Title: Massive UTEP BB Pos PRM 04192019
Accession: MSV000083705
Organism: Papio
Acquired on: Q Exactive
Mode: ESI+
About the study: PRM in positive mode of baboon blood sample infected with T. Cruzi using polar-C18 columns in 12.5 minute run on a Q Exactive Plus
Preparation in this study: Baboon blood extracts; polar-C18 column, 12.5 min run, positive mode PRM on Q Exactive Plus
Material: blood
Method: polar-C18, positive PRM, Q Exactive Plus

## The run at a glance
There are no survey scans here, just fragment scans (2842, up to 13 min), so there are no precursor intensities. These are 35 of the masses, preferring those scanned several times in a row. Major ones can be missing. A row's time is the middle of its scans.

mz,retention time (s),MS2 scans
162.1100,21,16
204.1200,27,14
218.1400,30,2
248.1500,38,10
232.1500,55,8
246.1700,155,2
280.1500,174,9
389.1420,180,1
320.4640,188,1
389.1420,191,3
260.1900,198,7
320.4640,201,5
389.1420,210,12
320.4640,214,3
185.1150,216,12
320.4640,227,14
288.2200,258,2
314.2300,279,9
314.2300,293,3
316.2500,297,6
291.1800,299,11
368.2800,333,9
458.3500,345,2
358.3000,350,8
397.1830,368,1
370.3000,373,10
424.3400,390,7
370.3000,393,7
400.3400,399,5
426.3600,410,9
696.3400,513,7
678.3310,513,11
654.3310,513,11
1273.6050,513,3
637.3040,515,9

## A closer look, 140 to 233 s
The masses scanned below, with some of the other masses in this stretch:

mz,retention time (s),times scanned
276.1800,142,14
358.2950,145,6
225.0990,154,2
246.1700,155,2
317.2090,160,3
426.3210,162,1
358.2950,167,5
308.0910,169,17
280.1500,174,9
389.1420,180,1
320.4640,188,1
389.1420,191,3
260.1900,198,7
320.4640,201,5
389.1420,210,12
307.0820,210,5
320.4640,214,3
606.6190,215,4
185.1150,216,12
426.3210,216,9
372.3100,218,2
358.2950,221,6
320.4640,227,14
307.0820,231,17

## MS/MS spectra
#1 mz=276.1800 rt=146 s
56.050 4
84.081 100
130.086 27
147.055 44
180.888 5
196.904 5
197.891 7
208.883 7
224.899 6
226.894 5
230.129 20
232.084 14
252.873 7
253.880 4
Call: Reads as inorganic or metal-containing ion. This scan alone may not settle the call. (p = 0.78)

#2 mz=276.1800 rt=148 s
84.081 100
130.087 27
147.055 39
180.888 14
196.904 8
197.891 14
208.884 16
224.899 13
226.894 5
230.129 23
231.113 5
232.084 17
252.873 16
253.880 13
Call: Reads as inorganic or metal-containing ion. This scan alone may not settle the call. (p = 0.78)

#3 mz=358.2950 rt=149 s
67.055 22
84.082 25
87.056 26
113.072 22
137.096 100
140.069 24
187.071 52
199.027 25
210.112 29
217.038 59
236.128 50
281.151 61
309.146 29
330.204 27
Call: Tentative composition C20H40NO4+.

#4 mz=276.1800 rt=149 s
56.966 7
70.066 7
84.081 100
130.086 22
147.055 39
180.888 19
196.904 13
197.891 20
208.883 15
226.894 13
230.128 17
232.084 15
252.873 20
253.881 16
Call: Reads as inorganic or metal-containing ion. This scan alone may not settle the call. (p = 0.78)

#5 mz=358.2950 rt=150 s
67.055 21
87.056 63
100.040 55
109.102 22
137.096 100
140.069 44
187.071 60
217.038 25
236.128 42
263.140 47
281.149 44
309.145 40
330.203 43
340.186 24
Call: Tentative composition C20H40NO4+.

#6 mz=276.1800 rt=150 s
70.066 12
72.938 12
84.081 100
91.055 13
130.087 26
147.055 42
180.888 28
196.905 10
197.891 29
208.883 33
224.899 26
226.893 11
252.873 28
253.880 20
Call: Reads as inorganic or metal-containing ion. This scan alone may not settle the call. (p = 0.78)

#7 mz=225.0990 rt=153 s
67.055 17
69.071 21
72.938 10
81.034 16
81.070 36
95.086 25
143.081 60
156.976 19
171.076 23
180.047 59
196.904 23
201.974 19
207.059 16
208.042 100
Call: Small ions: 95.086 C7H11+, 81.070 C6H9+, 69.071 C5H9+, 67.055 C5H7+.

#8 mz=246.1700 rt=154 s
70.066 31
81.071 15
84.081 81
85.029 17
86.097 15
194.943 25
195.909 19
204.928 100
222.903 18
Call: Tentative composition C12H24NO4+.

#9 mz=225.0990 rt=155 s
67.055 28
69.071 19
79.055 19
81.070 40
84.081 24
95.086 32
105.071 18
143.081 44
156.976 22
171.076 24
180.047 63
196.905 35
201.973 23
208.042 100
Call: Losses from the precursor: C2H8NO4P to 84.081. Small ions: 105.071 C8H9+, 95.086 C7H11+, 84.081 C5H10N+, 81.070 C6H9+, 79.055 C6H7+, 69.071 C5H9+, 67.055 C5H7+. Possible markers: 84.081 (lysine or pipecolate immonium).

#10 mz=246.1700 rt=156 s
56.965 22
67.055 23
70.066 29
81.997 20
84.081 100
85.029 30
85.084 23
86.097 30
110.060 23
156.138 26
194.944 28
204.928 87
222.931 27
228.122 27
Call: Tentative composition C12H24NO4+.

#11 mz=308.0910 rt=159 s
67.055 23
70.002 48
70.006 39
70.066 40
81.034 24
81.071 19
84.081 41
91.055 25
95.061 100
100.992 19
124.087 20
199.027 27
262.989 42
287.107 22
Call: Small ions: 95.061 C5H7N2+, 91.055 C7H7+, 84.081 C5H10N+, 81.071 C6H9+, 70.066 C4H8N+, 67.055 C5H7+. Possible markers: 91.055 (benzyl or tropylium), 84.081 (lysine or pipecolate immonium), 70.066 (proline immonium).

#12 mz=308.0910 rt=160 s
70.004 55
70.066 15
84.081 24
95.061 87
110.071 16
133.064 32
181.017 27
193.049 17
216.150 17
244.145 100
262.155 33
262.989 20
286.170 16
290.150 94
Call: Small ions: 95.061 C5H7N2+, 84.081 C5H10N+, 70.066 C4H8N+. Possible markers: 84.081 (lysine or pipecolate immonium), 70.066 (proline immonium).

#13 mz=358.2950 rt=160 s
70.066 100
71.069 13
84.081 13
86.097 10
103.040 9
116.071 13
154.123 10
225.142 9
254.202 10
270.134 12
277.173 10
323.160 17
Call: Tentative composition C20H40NO4+. (p = 0.80).
Annotated peaks: 154.123: C9H16NO+; 116.071: C5H10NO2+; 103.040: C4H7O3+; 86.097: C5H12N+; 84.081: C5H10N+; 70.066: C4H8N+

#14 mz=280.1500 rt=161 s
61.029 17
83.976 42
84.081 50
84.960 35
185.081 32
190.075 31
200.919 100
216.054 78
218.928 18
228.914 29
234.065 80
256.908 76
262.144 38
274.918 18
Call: Reads as inorganic or metal-containing ion. This scan alone may not settle the call. (p = 0.78)

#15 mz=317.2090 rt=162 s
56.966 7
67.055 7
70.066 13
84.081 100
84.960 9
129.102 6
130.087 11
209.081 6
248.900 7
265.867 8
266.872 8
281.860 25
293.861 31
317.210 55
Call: C15H29N2O5+; most likely C15H28N2O5 as [M+H]+. No structure assigned. (p = 0.90). Likely class: Carboxylic acids and derivatives. This scan alone may not settle the call.
Chance of each structure for C15H28N2O5 [M+H]+: 9-[[(5S)-5-amino-5-carboxypentyl]amino]-9-oxononanoic acid, NC(CCCCNC(=O)CCCCCCCC(=O)O)C(=O)O 0.28; 9-[[(1S)-5-amino-1-carboxypentyl]amino]-9-oxononanoic acid, NCCCCC(NC(=O)CCCCCCCC(=O)O)C(=O)O (in silico) 0.10; none of these 0.62
Annotated peaks: 317.210: C15H29N2O5+ (precursor); 130.087: C6H12NO2+; 129.102: C6H13N2O+; 84.081: C5H10N+; 70.066: C4H8N+; 67.055: C5H7+

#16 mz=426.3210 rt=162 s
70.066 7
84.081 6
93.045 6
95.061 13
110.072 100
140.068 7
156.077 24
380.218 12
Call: Tentatively cholic acid, CC(CCC(=O)O)C1CCC2C3C(O)CC4CC(O)CCC4(C)C3CC(O)C12C (C24H40O5, [M+NH4]+). This scan alone may not settle the call. (p = 0.60).
Chance of each structure for C24H40O5 [M+NH4]+: cholic acid, CC(CCC(=O)O)C1CCC2C3C(O)CC4CC(O)CCC4(C)C3CC(O)C12C 0.60; none of these 0.40

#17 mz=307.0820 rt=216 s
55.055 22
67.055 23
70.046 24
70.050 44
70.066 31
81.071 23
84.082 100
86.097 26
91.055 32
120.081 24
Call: Tentative composition C16H11N4O3+. This spectrum alone may not be enough to confirm it.

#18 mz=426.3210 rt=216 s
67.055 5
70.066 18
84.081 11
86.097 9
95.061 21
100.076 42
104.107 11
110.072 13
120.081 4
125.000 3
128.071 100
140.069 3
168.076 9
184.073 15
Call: Small ions: 104.107 C5H14NO+, 95.061 C5H7N2+, 86.097 C5H12N+, 84.081 C5H10N+, 70.066 C4H8N+. Possible markers: 70.066 (proline immonium).

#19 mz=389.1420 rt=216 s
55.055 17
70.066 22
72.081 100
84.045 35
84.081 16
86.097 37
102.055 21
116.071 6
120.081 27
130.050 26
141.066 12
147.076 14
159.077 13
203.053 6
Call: Small ions: 130.050 C5H8NO3+, 120.081 C8H10N+, 116.071 C5H10NO2+, 102.055 C4H8NO2+, 86.097 C5H12N+, 84.081 C5H10N+, 84.045 C4H6NO+, 72.081 C4H10N+, 70.066 C4H8N+, 55.055 C4H7+. Possible markers: 120.081 (phenylalanine immonium), 84.081 (lysine or pipecolate immonium), 84.045 (glutamate or glutamine fragment).

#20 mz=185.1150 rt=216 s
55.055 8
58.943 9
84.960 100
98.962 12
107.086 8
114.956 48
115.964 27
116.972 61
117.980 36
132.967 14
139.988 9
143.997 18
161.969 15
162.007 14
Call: Reads as inorganic or metal-containing ion. This scan alone may not settle the call. (p = 0.78)

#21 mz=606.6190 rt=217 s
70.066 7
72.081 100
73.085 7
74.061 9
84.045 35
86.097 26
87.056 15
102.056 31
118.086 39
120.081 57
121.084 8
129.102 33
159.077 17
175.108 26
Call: Formula candidates: C40H80NO2+ 0.72. Assuming C40H80NO2+: assigned ions: 120.081 C8H10N+, 118.086 C5H12NO2+, 102.056 C4H8NO2+, 86.097 C5H12N+, 84.045 C4H6NO+, 74.061 C3H8NO+, 72.081 C4H10N+, 70.066 C4H8N+.

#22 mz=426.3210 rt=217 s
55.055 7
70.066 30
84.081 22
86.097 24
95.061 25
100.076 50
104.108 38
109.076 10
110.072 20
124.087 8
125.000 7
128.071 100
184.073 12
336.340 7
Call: Small ions: 109.076 C6H9N2+, 104.108 C5H14NO+, 95.061 C5H7N2+, 86.097 C5H12N+, 84.081 C5H10N+, 70.066 C4H8N+, 55.055 C4H7+. Possible markers: 104.108 (choline), 84.081 (lysine or pipecolate immonium), 70.066 (proline immonium).

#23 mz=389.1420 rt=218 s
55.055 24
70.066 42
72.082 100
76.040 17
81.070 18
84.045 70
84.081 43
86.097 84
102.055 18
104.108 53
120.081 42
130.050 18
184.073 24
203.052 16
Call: Small ions: 104.108 C5H14NO+, 102.055 C4H8NO2+, 86.097 C5H12N+, 84.081 C5H10N+, 84.045 C4H6NO+, 81.070 C6H9+, 76.040 C2H6NO2+, 72.082 C4H10N+, 70.066 C4H8N+, 55.055 C4H7+. Possible markers: 104.108 (choline), 84.081 (lysine or pipecolate immonium), 84.045 (glutamate or glutamine fragment).

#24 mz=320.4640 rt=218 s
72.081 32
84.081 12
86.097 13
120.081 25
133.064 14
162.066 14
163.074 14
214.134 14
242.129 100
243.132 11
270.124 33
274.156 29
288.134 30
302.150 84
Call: Small ions: 120.081 C8H10N+, 86.097 C5H12N+, 84.081 C5H10N+, 72.081 C4H10N+. Possible markers: 120.081 (phenylalanine immonium).

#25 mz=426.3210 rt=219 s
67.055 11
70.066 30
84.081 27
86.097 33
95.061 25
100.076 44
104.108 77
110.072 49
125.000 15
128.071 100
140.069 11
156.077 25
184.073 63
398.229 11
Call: Small ions: 104.108 C5H14NO+, 95.061 C5H7N2+, 86.097 C5H12N+, 84.081 C5H10N+, 70.066 C4H8N+, 67.055 C5H7+. Possible markers: 104.108 (choline), 84.081 (lysine or pipecolate immonium), 70.066 (proline immonium).

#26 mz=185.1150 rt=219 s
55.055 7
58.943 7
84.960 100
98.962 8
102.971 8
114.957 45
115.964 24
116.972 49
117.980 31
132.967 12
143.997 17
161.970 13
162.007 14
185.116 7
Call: Reads as inorganic or metal-containing ion. This scan alone may not settle the call. (p = 0.78)

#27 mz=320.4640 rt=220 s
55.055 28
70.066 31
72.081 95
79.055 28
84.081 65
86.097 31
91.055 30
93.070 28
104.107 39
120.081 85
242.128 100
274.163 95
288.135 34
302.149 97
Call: Small ions: 120.081 C8H10N+, 104.107 C5H14NO+, 93.070 C7H9+, 91.055 C7H7+, 86.097 C5H12N+, 84.081 C5H10N+, 79.055 C6H7+, 72.081 C4H10N+, 70.066 C4H8N+, 55.055 C4H7+. Possible markers: 120.081 (phenylalanine immonium), 104.107 (choline), 91.055 (benzyl or tropylium).

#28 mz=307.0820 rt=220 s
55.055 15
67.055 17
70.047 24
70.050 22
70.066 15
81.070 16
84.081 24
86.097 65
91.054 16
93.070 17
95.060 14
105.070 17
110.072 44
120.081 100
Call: Tentative composition C16H11N4O3+. This spectrum alone may not be enough to confirm it.

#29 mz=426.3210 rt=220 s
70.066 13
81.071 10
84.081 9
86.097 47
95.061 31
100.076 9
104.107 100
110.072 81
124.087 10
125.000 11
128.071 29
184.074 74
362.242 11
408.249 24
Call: Small ions: 104.107 C5H14NO+, 95.061 C5H7N2+, 86.097 C5H12N+, 84.081 C5H10N+, 81.071 C6H9+, 70.066 C4H8N+. Possible markers: 104.107 (choline).

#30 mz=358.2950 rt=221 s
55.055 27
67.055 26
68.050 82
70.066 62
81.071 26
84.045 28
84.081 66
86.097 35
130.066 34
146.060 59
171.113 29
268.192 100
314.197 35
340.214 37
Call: Tentative composition C20H40NO4+. This scan alone may not settle the call. (p = 0.79).
Annotated peaks: 130.066: C9H8N+; 86.097: C5H12N+; 84.081: C5H10N+; 84.045: C4H6NO+; 81.071: C6H9+; 70.066: C4H8N+; 68.050: C4H6N+; 67.055: C5H7+; 55.055: C4H7+

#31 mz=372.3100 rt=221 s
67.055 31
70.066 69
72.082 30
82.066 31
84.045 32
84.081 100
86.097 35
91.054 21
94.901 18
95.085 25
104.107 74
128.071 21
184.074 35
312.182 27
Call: Formula candidates: C21H42NO4+ 0.69. Assuming C21H42NO4+: assigned ions: 95.085 C7H11+, 91.054 C7H7+, 67.055 C5H7+.

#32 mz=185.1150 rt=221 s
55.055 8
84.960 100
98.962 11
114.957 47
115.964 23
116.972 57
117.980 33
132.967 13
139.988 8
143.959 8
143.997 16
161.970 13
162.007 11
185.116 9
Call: Reads as inorganic or metal-containing ion. This scan alone may not settle the call. (p = 0.78)

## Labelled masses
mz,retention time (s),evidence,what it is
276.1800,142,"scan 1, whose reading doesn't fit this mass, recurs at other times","not assigned (perhaps background, or a peak's tail)"
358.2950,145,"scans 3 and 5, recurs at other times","tentatively C20H40NO4+ (perhaps background, or a peak's tail)"
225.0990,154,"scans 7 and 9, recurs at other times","not assigned (perhaps background, or a peak's tail)"
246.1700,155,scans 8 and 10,tentatively C12H24NO4+
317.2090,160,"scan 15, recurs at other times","probably C15H28N2O5 [M+H]+ (perhaps background, or a peak's tail)"
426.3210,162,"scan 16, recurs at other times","tentatively cholic acid, C24H40O5 [M+NH4]+ (perhaps background, or a peak's tail)"
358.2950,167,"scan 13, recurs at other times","tentatively C20H40NO4+ (perhaps background, or a peak's tail)"
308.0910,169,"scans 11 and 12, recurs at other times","not assigned (perhaps background, or a peak's tail)"
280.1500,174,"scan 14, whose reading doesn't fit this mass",not assigned
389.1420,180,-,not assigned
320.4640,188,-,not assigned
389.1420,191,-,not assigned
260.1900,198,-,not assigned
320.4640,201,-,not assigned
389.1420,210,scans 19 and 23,not assigned
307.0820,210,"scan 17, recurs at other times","tentatively C16H11N4O3+ (perhaps background, or a peak's tail)"
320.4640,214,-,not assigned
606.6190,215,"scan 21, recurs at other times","not assigned (perhaps background, or a peak's tail)"
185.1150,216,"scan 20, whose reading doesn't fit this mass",not assigned
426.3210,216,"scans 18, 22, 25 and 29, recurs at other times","not assigned (perhaps background, or a peak's tail)"
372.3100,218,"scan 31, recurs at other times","not assigned (perhaps background, or a peak's tail)"
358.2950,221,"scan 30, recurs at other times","tentatively C20H40NO4+ (perhaps background, or a peak's tail)"
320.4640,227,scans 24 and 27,not assigned
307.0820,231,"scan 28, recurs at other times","tentatively C16H11N4O3+ (perhaps background, or a peak's tail)"